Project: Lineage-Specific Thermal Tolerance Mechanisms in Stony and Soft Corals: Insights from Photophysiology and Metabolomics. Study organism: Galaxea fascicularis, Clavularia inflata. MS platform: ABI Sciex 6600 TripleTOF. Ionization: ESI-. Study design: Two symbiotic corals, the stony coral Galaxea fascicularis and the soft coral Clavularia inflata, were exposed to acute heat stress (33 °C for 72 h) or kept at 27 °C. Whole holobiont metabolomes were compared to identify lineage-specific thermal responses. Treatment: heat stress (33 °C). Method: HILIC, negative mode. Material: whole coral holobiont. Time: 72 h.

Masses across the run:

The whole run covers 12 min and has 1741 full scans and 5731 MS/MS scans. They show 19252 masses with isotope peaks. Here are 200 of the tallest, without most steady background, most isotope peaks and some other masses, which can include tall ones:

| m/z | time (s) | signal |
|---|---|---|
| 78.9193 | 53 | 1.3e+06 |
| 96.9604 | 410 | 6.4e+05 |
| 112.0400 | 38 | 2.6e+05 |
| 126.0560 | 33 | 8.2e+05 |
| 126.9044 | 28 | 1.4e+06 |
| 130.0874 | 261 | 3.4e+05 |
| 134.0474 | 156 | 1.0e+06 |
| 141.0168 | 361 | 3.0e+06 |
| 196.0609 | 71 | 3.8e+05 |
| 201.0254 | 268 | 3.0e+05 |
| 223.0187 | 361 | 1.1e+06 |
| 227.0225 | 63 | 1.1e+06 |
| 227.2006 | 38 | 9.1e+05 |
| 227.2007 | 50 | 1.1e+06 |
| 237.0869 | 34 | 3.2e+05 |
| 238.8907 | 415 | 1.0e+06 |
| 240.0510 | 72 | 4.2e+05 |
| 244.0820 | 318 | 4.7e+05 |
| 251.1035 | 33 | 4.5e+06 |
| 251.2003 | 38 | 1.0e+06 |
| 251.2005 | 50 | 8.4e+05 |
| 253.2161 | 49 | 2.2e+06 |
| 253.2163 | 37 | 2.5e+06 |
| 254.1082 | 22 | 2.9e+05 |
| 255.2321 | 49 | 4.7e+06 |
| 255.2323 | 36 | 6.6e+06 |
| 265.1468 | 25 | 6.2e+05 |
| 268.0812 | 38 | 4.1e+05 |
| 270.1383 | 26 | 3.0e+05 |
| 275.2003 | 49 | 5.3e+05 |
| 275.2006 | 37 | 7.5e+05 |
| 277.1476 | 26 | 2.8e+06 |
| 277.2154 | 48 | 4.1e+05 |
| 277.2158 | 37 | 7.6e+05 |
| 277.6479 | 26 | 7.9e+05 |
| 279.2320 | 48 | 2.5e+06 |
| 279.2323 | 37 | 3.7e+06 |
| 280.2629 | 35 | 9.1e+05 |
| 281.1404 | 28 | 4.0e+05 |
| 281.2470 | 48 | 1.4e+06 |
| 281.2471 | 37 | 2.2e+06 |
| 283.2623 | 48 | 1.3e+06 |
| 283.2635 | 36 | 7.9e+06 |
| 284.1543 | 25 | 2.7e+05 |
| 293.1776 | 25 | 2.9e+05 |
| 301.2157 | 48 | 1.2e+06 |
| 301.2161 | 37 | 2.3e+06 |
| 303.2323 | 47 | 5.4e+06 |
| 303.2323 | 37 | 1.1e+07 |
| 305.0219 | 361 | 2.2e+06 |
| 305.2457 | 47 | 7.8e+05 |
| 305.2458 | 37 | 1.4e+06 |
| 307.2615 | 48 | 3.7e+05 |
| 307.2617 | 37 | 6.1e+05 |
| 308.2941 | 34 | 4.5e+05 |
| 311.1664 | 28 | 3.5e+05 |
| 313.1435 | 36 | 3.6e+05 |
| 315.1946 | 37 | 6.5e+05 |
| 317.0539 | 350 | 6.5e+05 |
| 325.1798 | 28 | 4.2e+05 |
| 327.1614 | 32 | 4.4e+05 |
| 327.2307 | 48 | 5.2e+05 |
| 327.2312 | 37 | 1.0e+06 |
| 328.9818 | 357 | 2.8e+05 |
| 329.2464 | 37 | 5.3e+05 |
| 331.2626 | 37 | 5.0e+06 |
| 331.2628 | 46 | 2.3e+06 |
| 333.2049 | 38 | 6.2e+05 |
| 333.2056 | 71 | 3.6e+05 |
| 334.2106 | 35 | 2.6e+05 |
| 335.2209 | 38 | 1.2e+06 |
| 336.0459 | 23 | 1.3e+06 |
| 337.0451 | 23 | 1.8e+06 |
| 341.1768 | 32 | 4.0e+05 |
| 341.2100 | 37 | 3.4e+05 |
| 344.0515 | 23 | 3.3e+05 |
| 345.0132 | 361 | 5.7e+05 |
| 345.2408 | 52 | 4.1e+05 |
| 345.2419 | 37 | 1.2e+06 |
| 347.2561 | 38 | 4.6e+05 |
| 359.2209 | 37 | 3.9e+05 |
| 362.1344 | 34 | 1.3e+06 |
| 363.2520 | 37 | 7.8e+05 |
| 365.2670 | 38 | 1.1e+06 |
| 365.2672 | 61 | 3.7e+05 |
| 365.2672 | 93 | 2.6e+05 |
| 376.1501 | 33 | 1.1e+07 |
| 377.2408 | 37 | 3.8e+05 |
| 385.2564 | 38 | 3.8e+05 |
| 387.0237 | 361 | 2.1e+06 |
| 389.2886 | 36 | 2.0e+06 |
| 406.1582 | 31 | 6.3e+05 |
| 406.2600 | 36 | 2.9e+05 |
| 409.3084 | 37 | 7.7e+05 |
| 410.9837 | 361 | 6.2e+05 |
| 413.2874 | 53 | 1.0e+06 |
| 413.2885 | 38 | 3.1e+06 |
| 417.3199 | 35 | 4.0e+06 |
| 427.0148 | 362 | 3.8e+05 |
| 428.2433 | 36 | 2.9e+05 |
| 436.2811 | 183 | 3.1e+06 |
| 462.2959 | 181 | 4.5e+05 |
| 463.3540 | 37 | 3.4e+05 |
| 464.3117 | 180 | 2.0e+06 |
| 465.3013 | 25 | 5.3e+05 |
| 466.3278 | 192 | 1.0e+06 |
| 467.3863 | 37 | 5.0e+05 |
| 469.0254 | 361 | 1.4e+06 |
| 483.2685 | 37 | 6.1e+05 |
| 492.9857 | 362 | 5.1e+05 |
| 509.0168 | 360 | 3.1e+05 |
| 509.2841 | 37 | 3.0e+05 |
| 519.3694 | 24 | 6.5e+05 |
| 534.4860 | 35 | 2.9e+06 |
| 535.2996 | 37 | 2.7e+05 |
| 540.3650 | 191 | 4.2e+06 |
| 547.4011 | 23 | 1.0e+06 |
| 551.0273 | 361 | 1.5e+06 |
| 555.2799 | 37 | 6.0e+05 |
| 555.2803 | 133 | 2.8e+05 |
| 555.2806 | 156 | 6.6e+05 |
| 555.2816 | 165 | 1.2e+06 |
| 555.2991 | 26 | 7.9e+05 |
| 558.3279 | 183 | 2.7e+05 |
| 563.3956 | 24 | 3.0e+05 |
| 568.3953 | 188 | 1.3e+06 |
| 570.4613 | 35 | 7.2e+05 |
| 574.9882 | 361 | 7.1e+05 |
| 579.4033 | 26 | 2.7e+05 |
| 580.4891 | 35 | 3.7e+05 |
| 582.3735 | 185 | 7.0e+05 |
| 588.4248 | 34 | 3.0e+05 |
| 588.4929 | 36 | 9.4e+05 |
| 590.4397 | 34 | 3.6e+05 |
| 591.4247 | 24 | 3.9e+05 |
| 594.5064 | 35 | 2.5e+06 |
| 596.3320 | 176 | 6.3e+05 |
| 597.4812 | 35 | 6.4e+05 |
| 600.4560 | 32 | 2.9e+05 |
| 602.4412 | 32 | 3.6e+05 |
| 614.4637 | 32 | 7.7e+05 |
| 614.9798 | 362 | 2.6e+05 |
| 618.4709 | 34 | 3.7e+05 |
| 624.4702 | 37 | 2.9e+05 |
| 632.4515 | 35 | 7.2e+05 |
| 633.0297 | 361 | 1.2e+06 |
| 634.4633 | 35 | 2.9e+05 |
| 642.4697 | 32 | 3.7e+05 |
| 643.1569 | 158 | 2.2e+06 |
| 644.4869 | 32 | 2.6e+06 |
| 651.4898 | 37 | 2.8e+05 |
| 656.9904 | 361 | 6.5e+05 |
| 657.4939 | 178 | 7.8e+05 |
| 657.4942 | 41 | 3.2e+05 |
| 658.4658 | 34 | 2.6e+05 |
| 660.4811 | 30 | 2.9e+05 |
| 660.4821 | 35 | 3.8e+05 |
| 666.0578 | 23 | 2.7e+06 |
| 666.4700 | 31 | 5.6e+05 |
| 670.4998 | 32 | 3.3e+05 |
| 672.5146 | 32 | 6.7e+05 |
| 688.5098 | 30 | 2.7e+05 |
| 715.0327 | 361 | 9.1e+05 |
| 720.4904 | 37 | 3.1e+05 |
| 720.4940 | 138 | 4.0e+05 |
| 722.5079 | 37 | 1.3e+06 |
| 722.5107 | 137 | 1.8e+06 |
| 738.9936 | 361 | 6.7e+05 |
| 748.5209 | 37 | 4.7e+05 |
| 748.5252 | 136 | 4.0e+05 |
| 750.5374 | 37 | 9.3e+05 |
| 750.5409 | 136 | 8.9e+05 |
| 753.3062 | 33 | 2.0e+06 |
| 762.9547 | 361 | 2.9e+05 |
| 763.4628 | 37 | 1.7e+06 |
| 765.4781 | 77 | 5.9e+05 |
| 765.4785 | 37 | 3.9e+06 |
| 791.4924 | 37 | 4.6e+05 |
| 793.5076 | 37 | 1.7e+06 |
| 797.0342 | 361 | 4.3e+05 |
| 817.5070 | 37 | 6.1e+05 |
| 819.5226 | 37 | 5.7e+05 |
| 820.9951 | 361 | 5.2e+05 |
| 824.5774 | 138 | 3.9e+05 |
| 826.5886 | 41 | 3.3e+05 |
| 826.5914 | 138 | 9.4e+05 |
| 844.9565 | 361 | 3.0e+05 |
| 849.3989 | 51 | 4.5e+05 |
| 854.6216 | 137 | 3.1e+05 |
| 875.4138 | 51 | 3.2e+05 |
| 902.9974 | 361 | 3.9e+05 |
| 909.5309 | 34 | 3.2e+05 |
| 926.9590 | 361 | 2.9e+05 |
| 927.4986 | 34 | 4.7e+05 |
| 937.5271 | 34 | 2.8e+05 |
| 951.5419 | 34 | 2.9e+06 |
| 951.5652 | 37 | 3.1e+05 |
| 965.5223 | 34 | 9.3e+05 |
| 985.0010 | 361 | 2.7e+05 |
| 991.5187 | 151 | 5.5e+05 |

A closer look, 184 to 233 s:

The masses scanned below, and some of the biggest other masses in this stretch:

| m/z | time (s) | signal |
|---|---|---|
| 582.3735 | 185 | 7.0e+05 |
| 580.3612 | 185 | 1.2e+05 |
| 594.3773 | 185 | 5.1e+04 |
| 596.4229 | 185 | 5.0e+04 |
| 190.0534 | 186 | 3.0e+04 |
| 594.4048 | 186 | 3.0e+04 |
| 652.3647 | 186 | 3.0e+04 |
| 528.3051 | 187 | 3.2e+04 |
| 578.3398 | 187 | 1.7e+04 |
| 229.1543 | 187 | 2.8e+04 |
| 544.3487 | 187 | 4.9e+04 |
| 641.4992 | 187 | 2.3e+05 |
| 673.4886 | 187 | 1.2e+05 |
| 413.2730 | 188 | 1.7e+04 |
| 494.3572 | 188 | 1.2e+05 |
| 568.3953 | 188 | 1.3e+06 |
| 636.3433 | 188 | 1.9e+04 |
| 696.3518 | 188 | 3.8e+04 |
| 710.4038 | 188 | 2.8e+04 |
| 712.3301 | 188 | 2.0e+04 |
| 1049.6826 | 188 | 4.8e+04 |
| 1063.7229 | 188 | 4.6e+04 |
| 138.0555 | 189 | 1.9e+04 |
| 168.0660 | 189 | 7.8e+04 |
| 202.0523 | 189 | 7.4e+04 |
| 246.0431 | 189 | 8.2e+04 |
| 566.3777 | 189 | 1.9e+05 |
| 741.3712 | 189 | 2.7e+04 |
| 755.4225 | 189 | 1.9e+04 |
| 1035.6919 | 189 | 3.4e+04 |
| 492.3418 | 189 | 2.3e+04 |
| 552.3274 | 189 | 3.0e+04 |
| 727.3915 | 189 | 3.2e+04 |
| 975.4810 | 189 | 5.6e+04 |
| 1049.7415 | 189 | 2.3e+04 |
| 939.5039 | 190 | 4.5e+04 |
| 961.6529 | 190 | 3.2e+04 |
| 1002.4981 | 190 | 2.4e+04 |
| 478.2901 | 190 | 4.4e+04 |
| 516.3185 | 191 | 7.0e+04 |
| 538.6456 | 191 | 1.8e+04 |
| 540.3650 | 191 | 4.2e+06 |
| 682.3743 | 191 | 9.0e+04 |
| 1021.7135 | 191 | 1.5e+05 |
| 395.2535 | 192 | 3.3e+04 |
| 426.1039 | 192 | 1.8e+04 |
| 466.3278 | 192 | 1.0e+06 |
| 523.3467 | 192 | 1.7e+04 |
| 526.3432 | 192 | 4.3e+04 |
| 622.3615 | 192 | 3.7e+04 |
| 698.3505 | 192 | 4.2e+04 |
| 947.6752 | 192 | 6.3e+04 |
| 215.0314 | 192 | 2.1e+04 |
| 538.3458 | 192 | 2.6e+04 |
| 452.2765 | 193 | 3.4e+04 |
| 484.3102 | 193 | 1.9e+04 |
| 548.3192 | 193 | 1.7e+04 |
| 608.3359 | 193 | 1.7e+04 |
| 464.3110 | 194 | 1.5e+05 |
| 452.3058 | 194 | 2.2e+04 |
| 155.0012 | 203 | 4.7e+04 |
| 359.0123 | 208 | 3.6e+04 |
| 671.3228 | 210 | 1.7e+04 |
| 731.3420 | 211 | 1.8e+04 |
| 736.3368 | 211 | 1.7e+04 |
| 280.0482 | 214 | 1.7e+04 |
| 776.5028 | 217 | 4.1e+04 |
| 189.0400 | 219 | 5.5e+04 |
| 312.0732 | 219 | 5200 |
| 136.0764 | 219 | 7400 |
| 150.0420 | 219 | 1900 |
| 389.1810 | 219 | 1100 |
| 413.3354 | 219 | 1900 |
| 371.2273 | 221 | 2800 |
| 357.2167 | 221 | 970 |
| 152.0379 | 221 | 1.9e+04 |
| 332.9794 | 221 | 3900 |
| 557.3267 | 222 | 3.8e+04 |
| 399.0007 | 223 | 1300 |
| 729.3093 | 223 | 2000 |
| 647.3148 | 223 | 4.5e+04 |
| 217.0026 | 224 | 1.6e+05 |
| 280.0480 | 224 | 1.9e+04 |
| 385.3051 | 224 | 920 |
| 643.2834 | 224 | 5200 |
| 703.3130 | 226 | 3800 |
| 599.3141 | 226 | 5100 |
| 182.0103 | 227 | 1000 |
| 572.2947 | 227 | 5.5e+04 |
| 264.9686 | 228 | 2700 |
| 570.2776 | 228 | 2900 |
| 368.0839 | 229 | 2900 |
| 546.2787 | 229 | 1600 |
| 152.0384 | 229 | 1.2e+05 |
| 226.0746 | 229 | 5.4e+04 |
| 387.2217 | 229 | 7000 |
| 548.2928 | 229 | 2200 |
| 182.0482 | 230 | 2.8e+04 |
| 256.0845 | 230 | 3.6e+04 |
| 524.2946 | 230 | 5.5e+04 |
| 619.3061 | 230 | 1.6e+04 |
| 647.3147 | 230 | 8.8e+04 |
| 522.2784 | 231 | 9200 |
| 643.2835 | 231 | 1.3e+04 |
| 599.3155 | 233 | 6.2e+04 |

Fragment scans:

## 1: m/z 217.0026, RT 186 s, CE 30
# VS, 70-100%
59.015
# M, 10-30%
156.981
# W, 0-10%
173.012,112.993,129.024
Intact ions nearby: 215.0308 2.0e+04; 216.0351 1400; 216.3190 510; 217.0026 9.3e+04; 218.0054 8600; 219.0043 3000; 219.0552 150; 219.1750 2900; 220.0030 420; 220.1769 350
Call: Formula candidates: C5H5N4O4S- 0.50; C4H11O6P2- 0.49. Top candidate: [M-H]- of C5H6N4O4S. Losses from the precursor: C2H4O2 to 156.981. Low-mass fragments fit 59.015 C2H3O2-.

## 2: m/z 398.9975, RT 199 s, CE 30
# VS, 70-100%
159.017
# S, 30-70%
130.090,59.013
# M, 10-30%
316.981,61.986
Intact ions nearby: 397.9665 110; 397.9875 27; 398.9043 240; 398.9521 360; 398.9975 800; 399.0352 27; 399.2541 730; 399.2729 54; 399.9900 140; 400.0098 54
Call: Formula candidates: C16H11BrF3N2O2- 0.11. Low-mass fragments fit 59.013 C2H3O2-. The spectrum may be mixed.

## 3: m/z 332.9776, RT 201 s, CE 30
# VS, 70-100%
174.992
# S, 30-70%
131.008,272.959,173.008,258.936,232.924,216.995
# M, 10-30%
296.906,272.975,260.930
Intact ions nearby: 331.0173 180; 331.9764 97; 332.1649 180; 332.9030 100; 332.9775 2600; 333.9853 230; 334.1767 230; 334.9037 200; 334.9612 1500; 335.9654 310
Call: Losses from the precursor: C2H4O2 to 272.959.

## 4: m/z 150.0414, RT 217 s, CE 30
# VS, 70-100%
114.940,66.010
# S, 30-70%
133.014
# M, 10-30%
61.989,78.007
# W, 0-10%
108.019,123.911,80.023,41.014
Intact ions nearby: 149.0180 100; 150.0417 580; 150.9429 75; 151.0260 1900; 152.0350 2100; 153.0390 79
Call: Composition C5H4N5O-; not identified further. This scan alone may not settle the call.

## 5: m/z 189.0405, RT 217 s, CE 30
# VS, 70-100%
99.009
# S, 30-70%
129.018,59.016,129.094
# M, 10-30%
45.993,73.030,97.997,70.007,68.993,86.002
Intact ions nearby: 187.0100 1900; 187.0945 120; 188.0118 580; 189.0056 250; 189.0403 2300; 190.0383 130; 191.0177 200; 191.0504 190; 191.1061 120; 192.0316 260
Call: Tentative composition C7H9O6-.

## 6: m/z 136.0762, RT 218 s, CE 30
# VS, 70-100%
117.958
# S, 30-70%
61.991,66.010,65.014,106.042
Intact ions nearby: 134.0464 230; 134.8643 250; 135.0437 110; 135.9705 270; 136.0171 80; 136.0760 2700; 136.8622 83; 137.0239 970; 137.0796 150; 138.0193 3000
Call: Tentative composition C8H10NO-. Much of the strong signal is not assigned to this ion.

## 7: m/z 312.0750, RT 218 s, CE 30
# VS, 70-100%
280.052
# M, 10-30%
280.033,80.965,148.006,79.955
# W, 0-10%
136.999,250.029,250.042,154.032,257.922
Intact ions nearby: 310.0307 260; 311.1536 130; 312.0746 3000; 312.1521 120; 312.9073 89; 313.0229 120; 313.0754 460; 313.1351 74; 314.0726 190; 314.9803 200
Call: Fragment formulas: 280.052 C15H7FN3O2-, 154.032 C7H5FNO2-. [M-H]- of C16H12FN3O3: Flubendazole, COC(=O)Nc1nc2ccc(C(=O)c3ccc(F)cc3)cc2[nH]1.
Chance of each structure for C16H12FN3O3 [M-H]-:
Flubendazole, COC(=O)Nc1nc2ccc(C(=O)c3ccc(F)cc3)cc2[nH]1 (0.95)
other (0.05)

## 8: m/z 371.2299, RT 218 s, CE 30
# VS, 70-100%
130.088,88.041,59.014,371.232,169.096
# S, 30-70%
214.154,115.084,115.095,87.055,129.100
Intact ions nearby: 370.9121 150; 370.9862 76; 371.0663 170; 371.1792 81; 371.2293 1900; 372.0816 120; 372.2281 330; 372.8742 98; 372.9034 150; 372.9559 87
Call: Low-mass fragments fit 88.041 C3H6NO2-, 87.055 C3H7N2O-, 59.014 C2H3O2-.

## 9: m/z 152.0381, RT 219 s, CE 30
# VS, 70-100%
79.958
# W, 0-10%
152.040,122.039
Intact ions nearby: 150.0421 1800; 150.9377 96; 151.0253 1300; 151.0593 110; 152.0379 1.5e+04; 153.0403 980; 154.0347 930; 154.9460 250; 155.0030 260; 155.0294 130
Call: Tentative composition C4H10NO3S-.

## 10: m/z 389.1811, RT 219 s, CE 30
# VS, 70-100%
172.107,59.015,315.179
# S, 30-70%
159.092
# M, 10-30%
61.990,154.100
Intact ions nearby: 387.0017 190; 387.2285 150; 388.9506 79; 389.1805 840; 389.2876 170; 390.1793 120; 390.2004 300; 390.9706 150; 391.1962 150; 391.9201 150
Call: Tentative composition C19H25N4O5-.

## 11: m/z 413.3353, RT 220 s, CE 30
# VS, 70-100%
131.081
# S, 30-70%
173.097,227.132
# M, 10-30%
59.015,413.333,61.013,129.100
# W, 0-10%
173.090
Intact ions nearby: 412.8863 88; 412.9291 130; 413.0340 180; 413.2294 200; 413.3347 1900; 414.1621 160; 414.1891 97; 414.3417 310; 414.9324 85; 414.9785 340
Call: Formula candidates: C23H45N2O4- 0.51. Top candidate: [M-H]- of C23H46N2O4. Low-mass fragments fit 131.081 C5H11N2O2-, 59.015 C2H3O2-.

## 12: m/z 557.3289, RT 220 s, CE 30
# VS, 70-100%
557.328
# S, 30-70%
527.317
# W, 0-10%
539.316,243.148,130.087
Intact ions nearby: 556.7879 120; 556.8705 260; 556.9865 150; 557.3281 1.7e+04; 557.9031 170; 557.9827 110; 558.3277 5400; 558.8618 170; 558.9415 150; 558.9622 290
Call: Peaks explained: 539.316 C25H43N6O7-, 527.317 C24H43N6O7-. Likely formula C25H46N6O8 ([M-H]-, ion C25H45N6O8-).

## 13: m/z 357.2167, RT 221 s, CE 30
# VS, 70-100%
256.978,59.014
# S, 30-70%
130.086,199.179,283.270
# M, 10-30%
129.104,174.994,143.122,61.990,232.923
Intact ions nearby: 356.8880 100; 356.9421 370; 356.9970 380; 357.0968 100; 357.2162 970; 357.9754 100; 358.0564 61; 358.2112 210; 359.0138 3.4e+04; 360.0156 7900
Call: Low-mass fragments fit 59.014 C2H3O2-.

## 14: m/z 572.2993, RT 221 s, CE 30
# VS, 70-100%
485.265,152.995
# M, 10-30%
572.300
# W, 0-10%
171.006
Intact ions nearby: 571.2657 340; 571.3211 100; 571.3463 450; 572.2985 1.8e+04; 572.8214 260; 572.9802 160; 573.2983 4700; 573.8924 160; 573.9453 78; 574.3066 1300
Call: A weak lead: LPS 22:4, C28H48NO9P, [M-H]-.

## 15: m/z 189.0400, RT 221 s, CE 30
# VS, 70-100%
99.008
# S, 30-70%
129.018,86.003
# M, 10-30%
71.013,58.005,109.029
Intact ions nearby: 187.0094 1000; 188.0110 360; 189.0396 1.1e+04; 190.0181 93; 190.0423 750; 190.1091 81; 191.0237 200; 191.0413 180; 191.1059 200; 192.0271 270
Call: Composition C7H9O6-; not identified further.

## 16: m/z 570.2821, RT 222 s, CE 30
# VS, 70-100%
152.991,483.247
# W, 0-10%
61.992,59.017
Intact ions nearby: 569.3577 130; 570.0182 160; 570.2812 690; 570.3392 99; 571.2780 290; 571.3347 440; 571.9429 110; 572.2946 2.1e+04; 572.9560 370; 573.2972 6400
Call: Composition C28H45NO9P-; not identified further.

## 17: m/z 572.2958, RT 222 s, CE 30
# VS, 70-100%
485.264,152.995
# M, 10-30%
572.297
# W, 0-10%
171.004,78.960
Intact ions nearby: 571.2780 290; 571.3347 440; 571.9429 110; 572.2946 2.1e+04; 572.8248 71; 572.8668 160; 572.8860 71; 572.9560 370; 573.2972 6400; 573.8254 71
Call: Fragments: 485.264 C25H42O7P-, 152.995 C3H6O5P-. A weak lead: LPS 22:4, C28H48NO9P, [M-H]-.

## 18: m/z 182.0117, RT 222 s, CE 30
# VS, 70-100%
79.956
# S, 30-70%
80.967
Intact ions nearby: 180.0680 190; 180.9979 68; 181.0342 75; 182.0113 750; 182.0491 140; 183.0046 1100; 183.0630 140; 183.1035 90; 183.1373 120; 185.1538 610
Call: Likely formula C4H9NO5S ([M-H]-, ion C4H8NO5S-).
Chance of each structure for C4H9NO5S [M-H]-:
Homocysteic acid, NC(CCS(=O)(=O)O)C(=O)O (0.15)
other (0.85)

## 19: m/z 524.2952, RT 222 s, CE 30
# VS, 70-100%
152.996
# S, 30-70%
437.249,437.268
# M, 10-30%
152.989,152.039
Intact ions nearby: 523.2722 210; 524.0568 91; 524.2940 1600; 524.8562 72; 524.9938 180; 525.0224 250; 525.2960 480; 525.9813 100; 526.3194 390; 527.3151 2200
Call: Assigned ions: 437.268 C21H42O7P-, 152.996 C3H6O5P-. Probably LPS 18:0, C24H48NO9P, as [M-H]-.

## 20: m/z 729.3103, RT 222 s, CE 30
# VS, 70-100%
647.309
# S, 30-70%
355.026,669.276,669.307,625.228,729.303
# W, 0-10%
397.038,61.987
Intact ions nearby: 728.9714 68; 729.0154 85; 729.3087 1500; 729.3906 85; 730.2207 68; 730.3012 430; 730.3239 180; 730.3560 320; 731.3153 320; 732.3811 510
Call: Formula candidates: C39H45N4O10- 0.31.

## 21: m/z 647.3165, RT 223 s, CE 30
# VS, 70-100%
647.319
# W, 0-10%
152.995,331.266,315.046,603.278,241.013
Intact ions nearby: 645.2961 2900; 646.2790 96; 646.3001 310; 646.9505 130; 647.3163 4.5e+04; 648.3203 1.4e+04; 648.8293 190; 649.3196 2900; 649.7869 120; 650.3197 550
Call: Lipid: LPI 22:4 (C31H53O12P, [M-H]-).

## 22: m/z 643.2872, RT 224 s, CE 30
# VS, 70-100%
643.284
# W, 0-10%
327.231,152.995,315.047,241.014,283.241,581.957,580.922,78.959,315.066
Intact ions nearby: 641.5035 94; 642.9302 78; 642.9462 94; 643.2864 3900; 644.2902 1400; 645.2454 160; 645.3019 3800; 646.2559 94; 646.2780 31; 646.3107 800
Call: Fragments: 283.241 C21H31-, 152.995 C3H6O5P-, 78.959 O3P-. Lipid: LPI 22:6 (C31H49O12P, [M-H]-). The chain is known only by its carbons and double bonds.

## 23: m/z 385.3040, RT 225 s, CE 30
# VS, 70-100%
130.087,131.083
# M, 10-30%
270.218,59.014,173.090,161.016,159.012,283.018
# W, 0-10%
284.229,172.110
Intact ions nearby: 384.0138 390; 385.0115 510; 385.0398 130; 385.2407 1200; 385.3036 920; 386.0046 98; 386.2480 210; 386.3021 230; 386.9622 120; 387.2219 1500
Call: Formula candidates: C21H41N2O4- 0.36. Low-mass fragments fit 59.014 C2H3O2-. The spectrum may be mixed.

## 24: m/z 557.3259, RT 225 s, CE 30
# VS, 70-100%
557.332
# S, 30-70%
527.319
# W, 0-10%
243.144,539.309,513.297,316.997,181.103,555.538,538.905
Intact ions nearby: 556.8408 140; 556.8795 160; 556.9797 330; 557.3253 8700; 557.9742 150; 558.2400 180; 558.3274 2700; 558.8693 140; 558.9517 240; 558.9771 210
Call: Likely formula C25H46N6O8 ([M-H]-, ion C25H45N6O8-).

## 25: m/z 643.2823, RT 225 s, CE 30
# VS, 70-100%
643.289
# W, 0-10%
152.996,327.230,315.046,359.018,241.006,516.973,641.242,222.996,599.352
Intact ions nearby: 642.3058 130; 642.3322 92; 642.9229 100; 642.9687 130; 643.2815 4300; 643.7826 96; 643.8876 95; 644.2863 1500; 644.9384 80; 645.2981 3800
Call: Fragments: 359.018 C13H12O10P-, 152.996 C3H6O5P-. Composition C31H48O12P-; not identified further. Likely class: Glycerophospholipids.

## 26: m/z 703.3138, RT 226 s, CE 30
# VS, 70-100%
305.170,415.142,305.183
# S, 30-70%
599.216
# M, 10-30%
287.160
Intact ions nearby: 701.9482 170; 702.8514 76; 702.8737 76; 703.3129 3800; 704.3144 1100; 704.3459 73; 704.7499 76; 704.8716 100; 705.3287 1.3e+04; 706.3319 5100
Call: Tentative composition C33H52O14P-. Another ion of the same compound would help confirm this.

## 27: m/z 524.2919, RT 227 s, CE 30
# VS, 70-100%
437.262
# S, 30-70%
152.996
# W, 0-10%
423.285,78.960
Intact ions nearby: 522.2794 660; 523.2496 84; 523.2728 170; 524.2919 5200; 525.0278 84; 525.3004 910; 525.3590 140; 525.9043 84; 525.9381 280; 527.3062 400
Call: Probably LPS 18:0, C24H48NO9P, as [M-H]-.

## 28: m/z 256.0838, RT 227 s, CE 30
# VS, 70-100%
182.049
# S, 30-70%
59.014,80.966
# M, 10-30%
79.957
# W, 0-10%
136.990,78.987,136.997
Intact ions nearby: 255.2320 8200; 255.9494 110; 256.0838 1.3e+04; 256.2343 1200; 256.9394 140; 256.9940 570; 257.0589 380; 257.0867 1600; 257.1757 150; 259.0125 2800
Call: Formula candidates: C8H18NO6S- 0.56. Top candidate: [M-H]- of C8H19NO6S. Low-mass fragments fit 59.014 C2H3O2-.

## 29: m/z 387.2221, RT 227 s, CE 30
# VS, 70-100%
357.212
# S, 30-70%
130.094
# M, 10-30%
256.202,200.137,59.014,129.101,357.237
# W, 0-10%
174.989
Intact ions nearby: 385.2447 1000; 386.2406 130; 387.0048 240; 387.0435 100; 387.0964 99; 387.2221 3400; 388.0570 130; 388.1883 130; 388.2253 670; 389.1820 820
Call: Losses from the precursor: CH2O to 357.212. Low-mass fragments fit 59.014 C2H3O2-.

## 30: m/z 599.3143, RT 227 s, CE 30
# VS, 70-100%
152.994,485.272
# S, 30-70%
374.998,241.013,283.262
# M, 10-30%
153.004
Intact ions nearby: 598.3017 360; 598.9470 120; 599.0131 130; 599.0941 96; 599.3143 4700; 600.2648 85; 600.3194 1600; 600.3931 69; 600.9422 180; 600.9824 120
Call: Fragments are those of a lysophosphatidylinositol. Mass fits LPI 18:0, C27H53O12P, as [M-H]-.

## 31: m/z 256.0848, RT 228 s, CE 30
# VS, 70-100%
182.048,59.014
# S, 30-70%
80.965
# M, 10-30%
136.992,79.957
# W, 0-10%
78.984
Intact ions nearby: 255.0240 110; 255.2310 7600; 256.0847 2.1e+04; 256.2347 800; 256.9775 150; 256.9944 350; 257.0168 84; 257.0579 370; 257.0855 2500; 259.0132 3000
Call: Formula candidates: C8H18NO6S- 0.76. Top candidate: [M-H]- of C8H19NO6S. Low-mass fragments fit 59.014 C2H3O2-.

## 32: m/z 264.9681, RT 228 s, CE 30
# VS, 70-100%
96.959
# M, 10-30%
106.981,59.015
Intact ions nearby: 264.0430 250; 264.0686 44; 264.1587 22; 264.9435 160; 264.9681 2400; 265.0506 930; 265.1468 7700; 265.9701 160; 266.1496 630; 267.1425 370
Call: Likely inorganic or metal-containing ion. The spectrum may be mixed.

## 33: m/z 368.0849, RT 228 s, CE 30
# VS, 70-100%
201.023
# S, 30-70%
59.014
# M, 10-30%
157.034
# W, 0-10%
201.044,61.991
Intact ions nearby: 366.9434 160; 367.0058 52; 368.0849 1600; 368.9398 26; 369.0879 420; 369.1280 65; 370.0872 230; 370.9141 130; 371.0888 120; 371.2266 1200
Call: Formula candidates: C11H19N3O9P- 0.23. Low-mass fragments fit 59.014 C2H3O2-.

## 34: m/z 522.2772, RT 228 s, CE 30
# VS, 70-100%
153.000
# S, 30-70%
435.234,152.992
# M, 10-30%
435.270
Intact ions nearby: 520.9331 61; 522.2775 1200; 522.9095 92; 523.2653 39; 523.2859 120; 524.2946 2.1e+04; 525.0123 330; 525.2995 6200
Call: Composition C24H45NO9P-; not identified further. This scan alone may not settle the call.

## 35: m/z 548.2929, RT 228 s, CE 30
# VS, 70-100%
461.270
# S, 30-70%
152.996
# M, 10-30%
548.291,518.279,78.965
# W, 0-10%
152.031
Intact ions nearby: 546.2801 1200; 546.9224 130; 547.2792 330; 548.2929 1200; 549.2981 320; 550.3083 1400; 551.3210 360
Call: Tentative composition C26H47NO9P-. This scan alone may not settle the call.

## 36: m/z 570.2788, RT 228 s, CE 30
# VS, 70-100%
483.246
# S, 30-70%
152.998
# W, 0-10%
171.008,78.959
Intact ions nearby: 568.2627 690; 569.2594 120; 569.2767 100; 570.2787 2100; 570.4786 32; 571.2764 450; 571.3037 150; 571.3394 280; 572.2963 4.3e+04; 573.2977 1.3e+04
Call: A weak lead: LPS 20:2, C26H48NO9P, [M+Na-2H]-. Another ion of the same compound would help confirm this.

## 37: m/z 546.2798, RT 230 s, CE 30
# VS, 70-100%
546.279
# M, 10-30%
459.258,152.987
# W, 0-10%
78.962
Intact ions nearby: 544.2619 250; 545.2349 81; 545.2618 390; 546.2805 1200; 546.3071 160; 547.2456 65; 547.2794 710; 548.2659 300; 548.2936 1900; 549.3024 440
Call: Comes out with scan 19, and together they fit one molecule, C24H48NO9P, as [M-H]- there and [M+Na-2H]- here. The ion is then C24H46NNaO9P-.

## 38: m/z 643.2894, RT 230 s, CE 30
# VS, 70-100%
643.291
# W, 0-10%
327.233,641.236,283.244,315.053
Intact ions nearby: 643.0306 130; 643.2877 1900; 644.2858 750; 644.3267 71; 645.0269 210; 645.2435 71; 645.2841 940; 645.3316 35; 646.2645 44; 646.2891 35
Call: Assigned ions: 315.053 C16H11O7-, 283.244 C21H31-. Tentative composition C31H48O12P-. Likely class: Glycerophospholipids.

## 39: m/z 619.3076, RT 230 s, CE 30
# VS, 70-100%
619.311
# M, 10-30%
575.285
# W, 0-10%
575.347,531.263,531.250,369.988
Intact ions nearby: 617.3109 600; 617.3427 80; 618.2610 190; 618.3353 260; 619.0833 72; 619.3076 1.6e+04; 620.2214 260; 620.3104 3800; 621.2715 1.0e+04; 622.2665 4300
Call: Formula candidates: C40H44FN2OS- 0.23.

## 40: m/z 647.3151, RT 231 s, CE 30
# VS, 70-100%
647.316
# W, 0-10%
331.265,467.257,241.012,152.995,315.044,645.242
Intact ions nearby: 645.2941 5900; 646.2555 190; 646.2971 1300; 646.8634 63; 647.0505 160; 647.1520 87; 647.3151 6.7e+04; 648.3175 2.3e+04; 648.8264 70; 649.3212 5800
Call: Lipid: LPI 22:4 (C31H53O12P, [M-H]-). The chain is known only by its carbons and double bonds.

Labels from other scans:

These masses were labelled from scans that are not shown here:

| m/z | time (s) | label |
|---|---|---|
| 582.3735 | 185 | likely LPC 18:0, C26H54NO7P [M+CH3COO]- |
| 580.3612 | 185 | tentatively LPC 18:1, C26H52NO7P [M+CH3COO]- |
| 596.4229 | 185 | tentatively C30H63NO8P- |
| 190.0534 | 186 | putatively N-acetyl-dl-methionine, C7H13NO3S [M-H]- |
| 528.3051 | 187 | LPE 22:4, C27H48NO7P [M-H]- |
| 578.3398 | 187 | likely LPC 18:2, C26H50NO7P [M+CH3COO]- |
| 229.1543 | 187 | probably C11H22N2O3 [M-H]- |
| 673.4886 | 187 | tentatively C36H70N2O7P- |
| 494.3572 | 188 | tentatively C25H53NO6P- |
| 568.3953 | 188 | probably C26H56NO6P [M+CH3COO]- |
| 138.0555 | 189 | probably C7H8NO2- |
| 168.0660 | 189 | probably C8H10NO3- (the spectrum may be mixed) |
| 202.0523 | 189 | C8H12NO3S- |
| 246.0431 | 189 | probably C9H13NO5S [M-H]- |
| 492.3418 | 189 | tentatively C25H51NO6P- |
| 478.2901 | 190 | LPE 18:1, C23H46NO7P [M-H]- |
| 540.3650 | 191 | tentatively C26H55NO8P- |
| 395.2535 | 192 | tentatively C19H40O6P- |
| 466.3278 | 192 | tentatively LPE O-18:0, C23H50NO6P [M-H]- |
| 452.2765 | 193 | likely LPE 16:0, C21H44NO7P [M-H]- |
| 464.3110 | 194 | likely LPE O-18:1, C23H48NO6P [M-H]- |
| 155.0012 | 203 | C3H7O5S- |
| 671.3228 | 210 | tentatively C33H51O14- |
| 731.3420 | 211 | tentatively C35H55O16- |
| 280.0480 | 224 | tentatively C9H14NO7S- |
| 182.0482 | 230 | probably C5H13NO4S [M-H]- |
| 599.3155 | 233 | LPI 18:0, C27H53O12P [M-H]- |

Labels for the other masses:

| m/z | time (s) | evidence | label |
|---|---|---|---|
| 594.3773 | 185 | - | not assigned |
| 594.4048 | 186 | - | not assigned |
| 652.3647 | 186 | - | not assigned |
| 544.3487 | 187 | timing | probably [M+Cl]- of the molecule that gives 568.3953 (C26H56NO6P) |
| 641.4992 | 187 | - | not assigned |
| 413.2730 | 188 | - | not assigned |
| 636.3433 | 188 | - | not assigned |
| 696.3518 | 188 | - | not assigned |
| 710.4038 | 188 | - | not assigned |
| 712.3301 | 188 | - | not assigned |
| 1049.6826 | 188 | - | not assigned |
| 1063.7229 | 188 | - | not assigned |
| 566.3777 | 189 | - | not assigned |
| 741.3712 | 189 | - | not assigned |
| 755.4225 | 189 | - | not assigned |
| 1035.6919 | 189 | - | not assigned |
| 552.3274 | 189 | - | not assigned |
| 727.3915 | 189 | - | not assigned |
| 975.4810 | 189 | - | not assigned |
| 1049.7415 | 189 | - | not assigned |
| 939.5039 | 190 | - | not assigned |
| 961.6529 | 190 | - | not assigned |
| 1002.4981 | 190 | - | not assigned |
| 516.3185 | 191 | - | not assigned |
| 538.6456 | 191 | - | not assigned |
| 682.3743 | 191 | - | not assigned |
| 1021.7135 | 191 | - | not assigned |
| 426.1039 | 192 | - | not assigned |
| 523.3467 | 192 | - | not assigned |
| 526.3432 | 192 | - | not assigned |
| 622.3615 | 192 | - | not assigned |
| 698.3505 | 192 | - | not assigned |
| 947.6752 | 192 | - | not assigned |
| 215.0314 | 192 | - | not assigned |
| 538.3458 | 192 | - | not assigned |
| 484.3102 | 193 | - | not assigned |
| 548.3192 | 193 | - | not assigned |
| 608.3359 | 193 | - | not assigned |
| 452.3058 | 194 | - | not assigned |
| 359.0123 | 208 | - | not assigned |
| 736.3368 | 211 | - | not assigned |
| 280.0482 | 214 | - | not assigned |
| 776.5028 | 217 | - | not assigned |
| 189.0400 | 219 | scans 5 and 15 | tentatively C7H9O6- |
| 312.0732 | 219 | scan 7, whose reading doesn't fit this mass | not assigned |
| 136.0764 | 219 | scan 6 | tentatively C8H10NO- (the spectrum may be mixed) |
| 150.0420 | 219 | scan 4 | probably C5H4N5O- |
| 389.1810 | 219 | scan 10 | tentatively C19H25N4O5- |
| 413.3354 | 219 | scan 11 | not assigned |
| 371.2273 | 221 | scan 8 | not assigned |
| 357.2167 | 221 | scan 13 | not assigned |
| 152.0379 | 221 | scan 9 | tentatively C4H10NO3S- |
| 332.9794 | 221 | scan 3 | not assigned |
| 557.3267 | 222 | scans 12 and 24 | probably C25H46N6O8 [M-H]- |
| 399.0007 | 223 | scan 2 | not assigned |
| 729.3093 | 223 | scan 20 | not assigned |
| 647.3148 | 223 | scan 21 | LPI 22:4, C31H53O12P [M-H]- |
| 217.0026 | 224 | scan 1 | not assigned |
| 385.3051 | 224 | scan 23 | not assigned |
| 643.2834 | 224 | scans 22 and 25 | LPI 22:6, C31H49O12P [M-H]- |
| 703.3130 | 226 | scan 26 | tentatively C33H52O14P- |
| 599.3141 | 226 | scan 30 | LPI 18:0, C27H53O12P [M-H]- |
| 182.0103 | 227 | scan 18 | probably C4H9NO5S [M-H]- |
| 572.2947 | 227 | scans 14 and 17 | tentatively LPS 22:4, C28H48NO9P [M-H]- |
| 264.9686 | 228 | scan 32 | probably an inorganic or metal-containing ion |
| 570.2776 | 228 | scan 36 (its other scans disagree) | tentatively LPS 20:2, C26H48NO9P [M+Na-2H]- |
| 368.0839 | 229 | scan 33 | not assigned |
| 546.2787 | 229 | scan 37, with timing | probably [M+Na-2H]- of the molecule that gives 524.2946 (likely LPS 18:0) |
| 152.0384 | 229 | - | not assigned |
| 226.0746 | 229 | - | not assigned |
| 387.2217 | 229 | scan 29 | not assigned |
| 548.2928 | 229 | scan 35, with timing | probably [M-H]- of the molecule that gives 570.2776 (tentatively LPS 20:2) |
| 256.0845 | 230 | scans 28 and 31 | not assigned |
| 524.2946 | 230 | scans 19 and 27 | likely LPS 18:0, C24H48NO9P [M-H]- |
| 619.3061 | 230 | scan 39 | not assigned |
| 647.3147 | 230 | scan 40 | LPI 22:4, C31H53O12P [M-H]- |
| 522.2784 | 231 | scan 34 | probably C24H45NO9P- |
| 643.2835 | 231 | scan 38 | tentatively C31H48O12P- |

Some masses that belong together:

- At 188 s, 2 masses probably come from one molecule, C26H56NO6P: 568.3953 [M+CH3COO]- and 544.3487 [M+Cl]-.
- At 228 s, 2 masses probably come from one molecule, tentatively LPS 20:2 (C26H48NO9P): 570.2776 [M+Na-2H]- and 548.2928 [M-H]-.
- At 230 s, 2 masses probably come from one molecule, likely LPS 18:0 (C24H48NO9P): 524.2946 [M-H]- and 546.2787 [M+Na-2H]-.